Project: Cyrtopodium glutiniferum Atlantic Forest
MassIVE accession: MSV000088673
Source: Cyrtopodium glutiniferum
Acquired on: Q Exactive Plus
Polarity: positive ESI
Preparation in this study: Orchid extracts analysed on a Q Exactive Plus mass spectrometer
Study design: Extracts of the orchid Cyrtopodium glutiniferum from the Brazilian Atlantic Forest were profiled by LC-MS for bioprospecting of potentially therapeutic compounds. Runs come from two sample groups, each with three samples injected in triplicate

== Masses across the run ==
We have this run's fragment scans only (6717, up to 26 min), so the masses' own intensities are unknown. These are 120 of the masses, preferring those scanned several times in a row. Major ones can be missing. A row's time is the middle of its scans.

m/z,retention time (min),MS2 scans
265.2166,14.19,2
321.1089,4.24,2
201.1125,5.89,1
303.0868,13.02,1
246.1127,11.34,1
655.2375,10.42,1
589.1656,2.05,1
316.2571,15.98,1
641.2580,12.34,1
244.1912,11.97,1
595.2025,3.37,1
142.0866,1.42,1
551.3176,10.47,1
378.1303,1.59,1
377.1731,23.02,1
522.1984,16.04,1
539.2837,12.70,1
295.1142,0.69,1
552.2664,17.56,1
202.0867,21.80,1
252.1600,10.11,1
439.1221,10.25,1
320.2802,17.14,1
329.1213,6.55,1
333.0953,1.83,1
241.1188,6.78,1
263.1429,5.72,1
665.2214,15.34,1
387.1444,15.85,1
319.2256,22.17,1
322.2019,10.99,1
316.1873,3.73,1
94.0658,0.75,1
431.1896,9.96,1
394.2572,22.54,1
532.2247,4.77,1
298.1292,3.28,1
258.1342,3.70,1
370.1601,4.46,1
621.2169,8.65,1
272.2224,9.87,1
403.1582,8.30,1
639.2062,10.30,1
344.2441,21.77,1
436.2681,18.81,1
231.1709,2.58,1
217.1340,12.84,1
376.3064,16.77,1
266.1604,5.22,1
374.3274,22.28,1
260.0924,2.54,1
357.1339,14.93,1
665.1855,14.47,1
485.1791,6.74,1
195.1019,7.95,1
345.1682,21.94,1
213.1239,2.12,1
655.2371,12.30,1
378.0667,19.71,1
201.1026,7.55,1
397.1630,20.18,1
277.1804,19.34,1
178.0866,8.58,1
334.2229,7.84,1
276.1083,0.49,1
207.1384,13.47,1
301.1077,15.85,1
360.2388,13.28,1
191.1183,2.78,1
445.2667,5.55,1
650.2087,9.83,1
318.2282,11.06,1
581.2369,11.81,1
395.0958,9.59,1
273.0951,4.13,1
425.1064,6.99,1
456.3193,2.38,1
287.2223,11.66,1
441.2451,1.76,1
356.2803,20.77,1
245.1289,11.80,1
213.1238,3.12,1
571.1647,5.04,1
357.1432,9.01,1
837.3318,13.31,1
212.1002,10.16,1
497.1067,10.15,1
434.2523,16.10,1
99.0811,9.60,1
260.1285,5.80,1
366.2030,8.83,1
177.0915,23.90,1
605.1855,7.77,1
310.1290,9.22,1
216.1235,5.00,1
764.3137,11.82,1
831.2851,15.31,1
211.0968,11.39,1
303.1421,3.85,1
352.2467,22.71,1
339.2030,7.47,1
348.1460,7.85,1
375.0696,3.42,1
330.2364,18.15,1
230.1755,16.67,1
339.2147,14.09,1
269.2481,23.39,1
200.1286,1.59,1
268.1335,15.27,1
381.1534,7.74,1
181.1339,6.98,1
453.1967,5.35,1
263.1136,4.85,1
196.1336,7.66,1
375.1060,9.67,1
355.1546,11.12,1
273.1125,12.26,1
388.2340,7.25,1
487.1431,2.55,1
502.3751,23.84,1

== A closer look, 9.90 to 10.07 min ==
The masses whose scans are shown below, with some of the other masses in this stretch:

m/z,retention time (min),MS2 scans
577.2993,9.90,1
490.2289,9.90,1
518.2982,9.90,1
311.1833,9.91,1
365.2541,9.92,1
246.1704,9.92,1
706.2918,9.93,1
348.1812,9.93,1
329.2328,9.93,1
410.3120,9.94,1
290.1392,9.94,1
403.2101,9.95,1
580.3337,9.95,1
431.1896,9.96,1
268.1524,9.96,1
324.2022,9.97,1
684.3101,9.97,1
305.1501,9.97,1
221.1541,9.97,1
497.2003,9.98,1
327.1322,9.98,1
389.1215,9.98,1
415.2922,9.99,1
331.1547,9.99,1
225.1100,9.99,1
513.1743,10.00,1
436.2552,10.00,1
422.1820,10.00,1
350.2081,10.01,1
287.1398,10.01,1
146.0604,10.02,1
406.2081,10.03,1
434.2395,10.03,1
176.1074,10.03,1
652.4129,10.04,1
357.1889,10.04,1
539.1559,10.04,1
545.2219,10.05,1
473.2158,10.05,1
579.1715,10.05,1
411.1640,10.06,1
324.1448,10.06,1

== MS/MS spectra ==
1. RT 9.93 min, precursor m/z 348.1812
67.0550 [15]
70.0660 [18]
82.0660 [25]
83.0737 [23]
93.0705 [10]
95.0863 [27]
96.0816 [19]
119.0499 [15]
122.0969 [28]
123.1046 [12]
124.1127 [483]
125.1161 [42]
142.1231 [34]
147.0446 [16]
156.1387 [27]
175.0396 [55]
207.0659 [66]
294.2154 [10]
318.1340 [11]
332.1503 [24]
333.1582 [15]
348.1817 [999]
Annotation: Ion C19H26NO5+, likely [M+H]+ of C19H25NO5; structure open. (p = 0.99). Class: Cinnamic acids and derivatives.
Peak assignments: 82.0660 C5H8N+ | 95.0863 C7H11+ | 122.0969 C8H12N+ | 124.1127 C8H14N+ | 142.1231 C8H16NO+ | 156.1387 C9H18NO+ | 175.0396 C10H7O3+ | 207.0659 C11H11O4+ | 332.1503 C18H22NO5+ | 348.1817 C19H26NO5+ precursor
Structure candidates for C19H25NO5 [M+H]+, most likely first: COc1cc(C=CC(=O)OCC2CCN3CCCC23)cc(OC)c1O (in silico) 0.16 | something else 0.84

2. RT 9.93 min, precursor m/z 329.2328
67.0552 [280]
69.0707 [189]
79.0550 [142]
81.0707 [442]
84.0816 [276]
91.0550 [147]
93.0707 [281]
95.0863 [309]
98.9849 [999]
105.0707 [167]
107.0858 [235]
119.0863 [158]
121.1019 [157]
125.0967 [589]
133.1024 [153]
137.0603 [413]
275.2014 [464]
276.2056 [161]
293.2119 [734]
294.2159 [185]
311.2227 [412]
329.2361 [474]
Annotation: Neutral losses: H2O to 311.2227, 2 H2O to 293.2119, 3 H2O to 275.2014. By mass alone: 133.1024 C10H13+, 125.0967 C8H13O+, 121.1019 C9H13+, 119.0863 C9H11+, 107.0858 C8H11+, 105.0707 C8H9+, 95.0863 C7H11+, 93.0707 C7H9+, 91.0550 C7H7+, 84.0816 C5H10N+, 81.0707 C6H9+, 79.0550 C6H7+, 69.0707 C5H9+.

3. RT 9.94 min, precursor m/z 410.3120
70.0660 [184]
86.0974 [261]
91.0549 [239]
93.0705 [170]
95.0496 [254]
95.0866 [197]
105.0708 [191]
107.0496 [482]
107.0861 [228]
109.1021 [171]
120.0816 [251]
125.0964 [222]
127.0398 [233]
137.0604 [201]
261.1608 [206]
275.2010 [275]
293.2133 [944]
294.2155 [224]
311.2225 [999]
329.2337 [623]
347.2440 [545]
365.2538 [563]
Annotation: By mass alone: 137.0604 C8H9O2+, 127.0398 C6H7O3+, 125.0964 C8H13O+, 120.0816 C8H10N+, 109.1021 C8H13+, 107.0861 C8H11+, 107.0496 C7H7O+, 105.0708 C8H9+, 95.0496 C6H7O+, 93.0705 C7H9+, 91.0549 C7H7+, 86.0974 C5H12N+.

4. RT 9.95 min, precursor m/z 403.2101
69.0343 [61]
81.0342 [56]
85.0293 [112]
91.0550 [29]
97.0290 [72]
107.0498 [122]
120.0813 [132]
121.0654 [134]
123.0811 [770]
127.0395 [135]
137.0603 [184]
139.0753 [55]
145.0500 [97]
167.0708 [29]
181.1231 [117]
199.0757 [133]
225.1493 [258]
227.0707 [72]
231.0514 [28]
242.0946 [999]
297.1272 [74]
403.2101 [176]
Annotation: By mass alone: 127.0395 C6H7O3+, 123.0811 C8H11O+, 121.0654 C8H9O+, 120.0813 C8H10N+, 107.0498 C7H7O+, 97.0290 C5H5O2+, 85.0293 C4H5O2+, 81.0342 C5H5O+, 69.0343 C4H5O+.

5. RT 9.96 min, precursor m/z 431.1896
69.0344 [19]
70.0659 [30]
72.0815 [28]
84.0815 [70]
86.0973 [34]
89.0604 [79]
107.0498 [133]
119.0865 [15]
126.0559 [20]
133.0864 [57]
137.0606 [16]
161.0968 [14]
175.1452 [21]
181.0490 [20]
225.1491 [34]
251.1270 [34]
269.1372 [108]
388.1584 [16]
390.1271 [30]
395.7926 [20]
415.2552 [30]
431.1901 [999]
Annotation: Neutral losses: C6H10O5 to 269.1372, C6H12O6 to 251.1270. By mass alone: 137.0606 C8H9O2+, 133.0864 C6H13O3+, 126.0559 C6H8NO2+, 119.0865 C9H11+, 107.0498 C7H7O+, 89.0604 C4H9O2+, 86.0973 C5H12N+, 84.0815 C5H10N+, 72.0815 C4H10N+, 70.0659 C4H8N+.

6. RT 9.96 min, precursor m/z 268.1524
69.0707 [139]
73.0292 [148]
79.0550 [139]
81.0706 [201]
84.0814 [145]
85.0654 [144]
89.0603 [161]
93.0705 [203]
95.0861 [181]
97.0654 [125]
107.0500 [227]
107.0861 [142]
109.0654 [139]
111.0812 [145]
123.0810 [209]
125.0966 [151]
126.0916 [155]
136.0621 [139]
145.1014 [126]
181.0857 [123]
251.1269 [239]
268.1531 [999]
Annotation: Ion C12H23NNaO4+, likely [M+Na]+ of C12H23NO4; structure open. This ion alone may not settle the call. (p = 0.88).
Peak assignments: 69.0707 C5H9+ | 73.0292 C3H5O2+ | 79.0550 C6H7+ | 81.0706 C6H9+ | 84.0814 C5H10N+ | 85.0654 C5H9O+ | 89.0603 C4H9O2+ | 93.0705 C7H9+ | 95.0861 C7H11+ | 97.0654 C6H9O+ | 107.0500 C7H7O+ | 107.0861 C8H11+ | 109.0654 C7H9O+ | 111.0812 C7H11O+ | 123.0810 C8H11O+ | 125.0966 C8H13O+ | 126.0916 C7H12NO+ | 136.0621 C4H10NO4+ | 145.1014 C11H13+ | 251.1269 C12H20NaO4+ | 268.1531 C12H23NNaO4+ precursor

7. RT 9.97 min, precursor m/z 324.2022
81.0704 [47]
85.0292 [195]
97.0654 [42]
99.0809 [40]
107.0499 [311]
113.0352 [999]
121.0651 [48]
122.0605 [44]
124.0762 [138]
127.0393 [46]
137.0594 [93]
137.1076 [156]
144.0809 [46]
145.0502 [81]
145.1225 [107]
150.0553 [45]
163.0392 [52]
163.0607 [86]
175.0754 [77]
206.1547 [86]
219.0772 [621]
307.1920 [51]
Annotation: Ion formula probably C14H30NO7+. This ion alone may not settle the call. Some main peaks are unassigned, so the spectrum may be mixed.

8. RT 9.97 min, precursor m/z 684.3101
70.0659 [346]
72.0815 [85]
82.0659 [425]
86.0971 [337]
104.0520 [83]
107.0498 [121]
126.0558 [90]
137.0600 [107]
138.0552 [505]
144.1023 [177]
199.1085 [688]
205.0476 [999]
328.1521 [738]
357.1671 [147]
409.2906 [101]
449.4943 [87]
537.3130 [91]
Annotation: By mass alone: 144.1023 C7H14NO2+, 126.0558 C6H8NO2+, 107.0498 C7H7O+, 86.0971 C5H12N+, 82.0659 C5H8N+, 72.0815 C4H10N+, 70.0659 C4H8N+.

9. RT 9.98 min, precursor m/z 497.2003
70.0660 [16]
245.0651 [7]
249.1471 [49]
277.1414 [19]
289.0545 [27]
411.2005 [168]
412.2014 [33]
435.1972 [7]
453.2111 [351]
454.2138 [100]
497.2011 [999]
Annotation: Ion C22H34NaO11+, likely [M+Na]+ of C22H34O11; structure open. (p = 0.97).
Peak assignments: 249.1471 C13H22NaO3+ | 289.0545 C9H14NaO9+ | 411.2005 C19H32NaO8+ | 453.2111 C21H34NaO9+ | 497.2011 C22H34NaO11+ precursor

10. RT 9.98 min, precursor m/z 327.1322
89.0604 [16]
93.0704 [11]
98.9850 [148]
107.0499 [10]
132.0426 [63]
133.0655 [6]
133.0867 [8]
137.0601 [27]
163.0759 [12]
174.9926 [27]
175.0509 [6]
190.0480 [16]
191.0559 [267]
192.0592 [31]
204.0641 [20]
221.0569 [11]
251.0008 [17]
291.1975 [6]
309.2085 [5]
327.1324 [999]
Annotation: Ion formula probably C16H20N2NaO4+. (p = 0.65).
Peak assignments: 93.0704 C7H9+ | 132.0426 C6H7NNaO+ | 137.0601 C8H9O2+ | 163.0759 C10H11O2+ | 190.0480 C8H9NNaO3+ | 191.0559 C8H10NNaO3+• | 204.0641 C9H11NNaO3+ | 221.0569 C10H9N2O4+ | 327.1324 C16H20N2NaO4+ precursor
Structure candidates for C16H20N2O4 [M+Na]+, most likely first: Tomaymycin, CC=C1CC2C(OC)Nc3cc(O)c(OC)cc3C(=O)N2C1 0.22 | something else 0.78

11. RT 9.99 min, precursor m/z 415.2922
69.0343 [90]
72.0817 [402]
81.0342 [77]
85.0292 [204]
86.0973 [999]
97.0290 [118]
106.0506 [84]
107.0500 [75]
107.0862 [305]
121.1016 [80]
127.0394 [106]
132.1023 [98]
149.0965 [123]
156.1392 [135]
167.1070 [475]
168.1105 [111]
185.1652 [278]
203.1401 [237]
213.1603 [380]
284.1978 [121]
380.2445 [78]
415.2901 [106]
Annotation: Ion formula probably C20H39N4O5+. This spectrum alone may not be enough to confirm it. (p = 0.54).
Peak assignments: 69.0343 C4H5O+ | 72.0817 C4H10N+ | 81.0342 C5H5O+ | 85.0292 C4H5O2+ | 86.0973 C5H12N+ | 97.0290 C5H5O2+ | 106.0506 C3H8NO3+ | 107.0500 C7H7O+ | 107.0862 C8H11+ | 121.1016 C9H13+ | 127.0394 C6H7O3+ | 132.1023 C6H14NO2+ | 149.0965 C10H13O+ | 156.1392 C9H18NO+ | 167.1070 C10H15O2+ | 185.1652 C10H21N2O+ | 203.1401 C9H19N2O3+ | 213.1603 C11H21N2O2+ | 284.1978 C14H26N3O3+ | 415.2901 C20H39N4O5+ precursor

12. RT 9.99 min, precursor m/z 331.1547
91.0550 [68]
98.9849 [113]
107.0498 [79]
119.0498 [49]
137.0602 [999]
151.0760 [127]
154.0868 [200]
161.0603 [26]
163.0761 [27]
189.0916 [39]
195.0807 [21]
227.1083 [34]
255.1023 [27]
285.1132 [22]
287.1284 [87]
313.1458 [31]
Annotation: Ion C19H23O5+, likely [M+H]+ of C19H22O5; structure open. (p = 0.81).
Peak assignments: 91.0550 C7H7+ | 107.0498 C7H7O+ | 119.0498 C8H7O+ | 137.0602 C8H9O2+ | 151.0760 C9H11O2+ | 287.1284 C17H19O4+

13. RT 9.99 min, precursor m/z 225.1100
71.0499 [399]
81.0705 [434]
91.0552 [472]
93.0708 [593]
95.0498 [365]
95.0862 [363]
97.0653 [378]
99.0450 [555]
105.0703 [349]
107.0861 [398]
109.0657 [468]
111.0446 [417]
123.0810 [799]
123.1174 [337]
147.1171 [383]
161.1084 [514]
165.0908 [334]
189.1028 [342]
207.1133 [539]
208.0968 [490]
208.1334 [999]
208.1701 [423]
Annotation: Ion formula probably C10H18NaO4+. This spectrum alone may not be enough to confirm it. (p = 0.79).
Peak assignments: 71.0499 C4H7O+ | 81.0705 C6H9+ | 91.0552 C7H7+ | 93.0708 C7H9+ | 95.0498 C6H7O+ | 95.0862 C7H11+ | 97.0653 C6H9O+ | 99.0450 C5H7O2+ | 105.0703 C8H9+ | 107.0861 C8H11+ | 109.0657 C7H9O+ | 111.0446 C6H7O2+ | 123.0810 C8H11O+ | 123.1174 C9H15+

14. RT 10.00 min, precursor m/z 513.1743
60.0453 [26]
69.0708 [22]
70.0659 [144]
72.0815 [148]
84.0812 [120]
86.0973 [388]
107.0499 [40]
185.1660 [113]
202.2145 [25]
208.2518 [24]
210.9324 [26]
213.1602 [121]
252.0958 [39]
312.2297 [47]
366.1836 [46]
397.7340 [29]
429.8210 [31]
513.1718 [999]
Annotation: Elutes with scan 9, and the two masses fit one molecule, C22H34O11, as [M+Na]+ there and [M+K]+ here. Without that clue: By mass alone: 107.0499 C7H7O+, 86.0973 C5H12N+, 84.0812 C5H10N+, 72.0815 C4H10N+, 70.0659 C4H8N+.

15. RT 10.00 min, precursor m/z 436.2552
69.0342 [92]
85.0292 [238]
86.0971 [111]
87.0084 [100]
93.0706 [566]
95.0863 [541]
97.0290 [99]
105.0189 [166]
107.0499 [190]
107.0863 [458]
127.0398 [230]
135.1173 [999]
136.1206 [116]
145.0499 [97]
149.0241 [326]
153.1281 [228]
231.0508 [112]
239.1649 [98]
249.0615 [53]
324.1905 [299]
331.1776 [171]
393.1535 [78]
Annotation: Ion C20H38NO9+, likely [M+NH4]+ of C20H34O9; structure open. (p = 0.82).
Peak assignments: 69.0342 C4H5O+ | 85.0292 C4H5O2+ | 87.0084 C3H3O3+ | 93.0706 C7H9+ | 95.0863 C7H11+ | 97.0290 C5H5O2+ | 105.0189 C3H5O4+ | 107.0499 C7H7O+ | 107.0863 C8H11+ | 127.0398 C6H7O3+ | 135.1173 C10H15+ | 145.0499 C6H9O4+ | 149.0241 C8H5O3+ | 153.1281 C10H17O+ | 231.0508 C9H11O7+ | 239.1649 C14H23O3+ | 249.0615 C9H13O8+ | 331.1776 C16H27O7+

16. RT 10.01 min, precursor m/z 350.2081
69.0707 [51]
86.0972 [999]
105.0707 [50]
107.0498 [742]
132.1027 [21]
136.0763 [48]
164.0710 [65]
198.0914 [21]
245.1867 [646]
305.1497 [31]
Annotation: Ion formula probably C18H28N3O4+. (p = 0.66).
Peak assignments: 69.0707 C5H9+ | 86.0972 C5H12N+ | 105.0707 C8H9+ | 107.0498 C7H7O+ | 136.0763 C8H10NO+ | 164.0710 C9H10NO2+ | 245.1867 C12H25N2O3+

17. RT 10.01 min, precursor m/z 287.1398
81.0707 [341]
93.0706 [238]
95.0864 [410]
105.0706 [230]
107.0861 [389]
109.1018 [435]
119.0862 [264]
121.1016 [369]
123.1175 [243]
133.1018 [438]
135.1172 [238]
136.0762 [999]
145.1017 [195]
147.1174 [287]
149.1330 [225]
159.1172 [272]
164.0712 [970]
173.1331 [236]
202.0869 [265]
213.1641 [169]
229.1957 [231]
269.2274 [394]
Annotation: The ion is C16H19N2O3+. A better scan would help confirm this. (p = 0.97).
Peak assignments: 81.0707 C6H9+ | 93.0706 C7H9+ | 95.0864 C7H11+ | 105.0706 C8H9+ | 107.0861 C8H11+ | 109.1018 C8H13+ | 119.0862 C9H11+ | 121.1016 C9H13+ | 123.1175 C9H15+ | 133.1018 C10H13+ | 135.1172 C10H15+ | 136.0762 C8H10NO+ | 145.1017 C11H13+ | 147.1174 C11H15+ | 159.1172 C12H15+ | 164.0712 C9H10NO2+ | 173.1331 C13H17+ | 202.0869 C12H12NO2+

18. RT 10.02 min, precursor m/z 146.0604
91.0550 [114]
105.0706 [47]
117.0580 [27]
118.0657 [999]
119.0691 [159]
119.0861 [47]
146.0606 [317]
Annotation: The ion is C9H8NO+. (p = 1.00).
Peak assignments: 91.0550 C7H7+ | 118.0657 C8H8N+ | 146.0606 C9H8NO+ precursor

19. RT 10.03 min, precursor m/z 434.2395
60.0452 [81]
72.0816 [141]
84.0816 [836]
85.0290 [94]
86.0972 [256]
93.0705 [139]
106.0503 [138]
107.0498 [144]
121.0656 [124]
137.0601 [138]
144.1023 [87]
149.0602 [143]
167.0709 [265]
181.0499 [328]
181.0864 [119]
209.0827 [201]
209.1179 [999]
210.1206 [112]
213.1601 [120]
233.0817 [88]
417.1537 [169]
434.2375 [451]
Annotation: Ion formula probably C20H36NO9+. This ion alone may not settle the call. (p = 0.56).
Peak assignments: 60.0452 C2H6NO+ | 72.0816 C4H10N+ | 84.0816 C5H10N+ | 85.0290 C4H5O2+ | 86.0972 C5H12N+ | 93.0705 C7H9+ | 106.0503 C3H8NO3+ | 107.0498 C7H7O+ | 121.0656 C8H9O+ | 137.0601 C8H9O2+ | 144.1023 C7H14NO2+ | 149.0602 C9H9O2+ | 167.0709 C9H11O3+ | 181.0499 C9H9O4+ | 181.0864 C10H13O3+ | 209.0827 C11H13O4+ | 209.1179 C12H17O3+ | 233.0817 C13H13O4+ | 434.2375 C20H36NO9+ precursor

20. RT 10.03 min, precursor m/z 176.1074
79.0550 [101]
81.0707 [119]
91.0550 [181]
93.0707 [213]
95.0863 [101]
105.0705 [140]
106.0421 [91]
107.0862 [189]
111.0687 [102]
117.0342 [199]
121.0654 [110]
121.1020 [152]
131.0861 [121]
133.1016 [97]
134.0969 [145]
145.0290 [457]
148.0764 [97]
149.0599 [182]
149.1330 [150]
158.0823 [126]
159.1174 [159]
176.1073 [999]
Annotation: Ion formula probably C11H14NO+. (p = 0.82).
Peak assignments: 79.0550 C6H7+ | 81.0707 C6H9+ | 91.0550 C7H7+ | 93.0707 C7H9+ | 95.0863 C7H11+ | 105.0705 C8H9+ | 106.0421 C7H6O+• | 107.0862 C8H11+ | 117.0342 C8H5O+ | 121.0654 C8H9O+ | 121.1020 C9H13+ | 131.0861 C10H11+ | 133.1016 C10H13+ | 134.0969 C9H12N+ | 148.0764 C9H10NO+ | 176.1073 C11H14NO+ precursor

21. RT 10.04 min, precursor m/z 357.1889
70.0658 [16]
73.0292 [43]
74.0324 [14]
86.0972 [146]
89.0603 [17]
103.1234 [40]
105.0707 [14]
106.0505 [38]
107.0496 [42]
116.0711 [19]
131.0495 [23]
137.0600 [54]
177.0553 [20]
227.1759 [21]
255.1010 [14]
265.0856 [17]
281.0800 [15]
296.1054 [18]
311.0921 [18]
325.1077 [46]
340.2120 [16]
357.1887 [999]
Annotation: By mass alone: 131.0495 C9H7O+, 116.0711 C5H10NO2+, 107.0496 C7H7O+, 106.0505 C3H8NO3+, 105.0707 C8H9+, 103.1234 C5H15N2+, 89.0603 C4H9O2+, 86.0972 C5H12N+, 73.0292 C3H5O2+, 70.0658 C4H8N+.

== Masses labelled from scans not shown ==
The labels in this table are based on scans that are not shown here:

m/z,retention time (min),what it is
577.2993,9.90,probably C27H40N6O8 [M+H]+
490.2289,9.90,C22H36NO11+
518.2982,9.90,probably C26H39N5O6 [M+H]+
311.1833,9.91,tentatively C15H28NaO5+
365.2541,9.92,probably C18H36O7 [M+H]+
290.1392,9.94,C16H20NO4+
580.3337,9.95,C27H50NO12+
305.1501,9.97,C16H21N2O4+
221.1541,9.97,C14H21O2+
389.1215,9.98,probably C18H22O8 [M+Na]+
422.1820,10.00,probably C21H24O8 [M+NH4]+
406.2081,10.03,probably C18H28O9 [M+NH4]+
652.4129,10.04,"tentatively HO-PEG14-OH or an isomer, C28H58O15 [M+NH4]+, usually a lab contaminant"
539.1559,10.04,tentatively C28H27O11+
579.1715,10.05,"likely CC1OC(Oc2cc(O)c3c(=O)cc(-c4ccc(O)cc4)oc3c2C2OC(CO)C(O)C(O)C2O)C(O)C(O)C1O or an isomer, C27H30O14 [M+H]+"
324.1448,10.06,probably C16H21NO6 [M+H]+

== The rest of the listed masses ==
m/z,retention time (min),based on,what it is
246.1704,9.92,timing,probably [M+H]+ of the molecule that gives 268.1524 (C12H23NO4)
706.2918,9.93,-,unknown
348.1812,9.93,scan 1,probably C19H25NO5 [M+H]+
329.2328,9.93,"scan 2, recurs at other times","unknown (perhaps background, or a peak's tail)"
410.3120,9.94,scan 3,unknown
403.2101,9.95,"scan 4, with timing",probably [M+K]+ of the molecule that gives 365.2541 (C18H36O7)
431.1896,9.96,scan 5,unknown
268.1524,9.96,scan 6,probably C12H23NO4 [M+Na]+
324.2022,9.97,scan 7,tentatively C14H30NO7+ (the spectrum may be mixed)
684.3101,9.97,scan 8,unknown
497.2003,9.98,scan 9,probably C22H34O11 [M+Na]+
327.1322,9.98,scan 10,tentatively C16H20N2NaO4+
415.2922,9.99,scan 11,tentatively C20H39N4O5+
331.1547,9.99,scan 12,probably C19H22O5 [M+H]+
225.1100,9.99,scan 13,tentatively C10H18NaO4+
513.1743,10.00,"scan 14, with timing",probably [M+K]+ of the molecule that gives 497.2003 (C22H34O11)
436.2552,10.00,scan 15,probably C20H34O9 [M+NH4]+
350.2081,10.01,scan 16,tentatively C18H28N3O4+
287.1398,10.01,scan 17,probably C16H19N2O3+
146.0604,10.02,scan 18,C9H8NO+
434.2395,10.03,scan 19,tentatively C20H36NO9+
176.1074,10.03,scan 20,tentatively C11H14NO+
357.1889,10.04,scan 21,unknown
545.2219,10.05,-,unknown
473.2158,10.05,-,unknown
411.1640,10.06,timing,probably [M+Na]+ of the molecule that gives 406.2081 (C18H28O9)

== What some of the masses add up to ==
- At 9.92 min, 2 masses probably come from one molecule, C18H36O7: 365.2541 [M+H]+ and 403.2101 [M+K]+.
- At 9.96 min, 2 masses probably come from one molecule, C12H23NO4: 268.1524 [M+Na]+ and 246.1704 [M+H]+.
- At 9.98 min, 2 masses probably come from one molecule, C22H34O11: 497.2003 [M+Na]+ and 513.1743 [M+K]+.
- At 10.03 min, 2 masses probably come from one molecule, C18H28O9: 406.2081 [M+NH4]+ and 411.1640 [M+Na]+.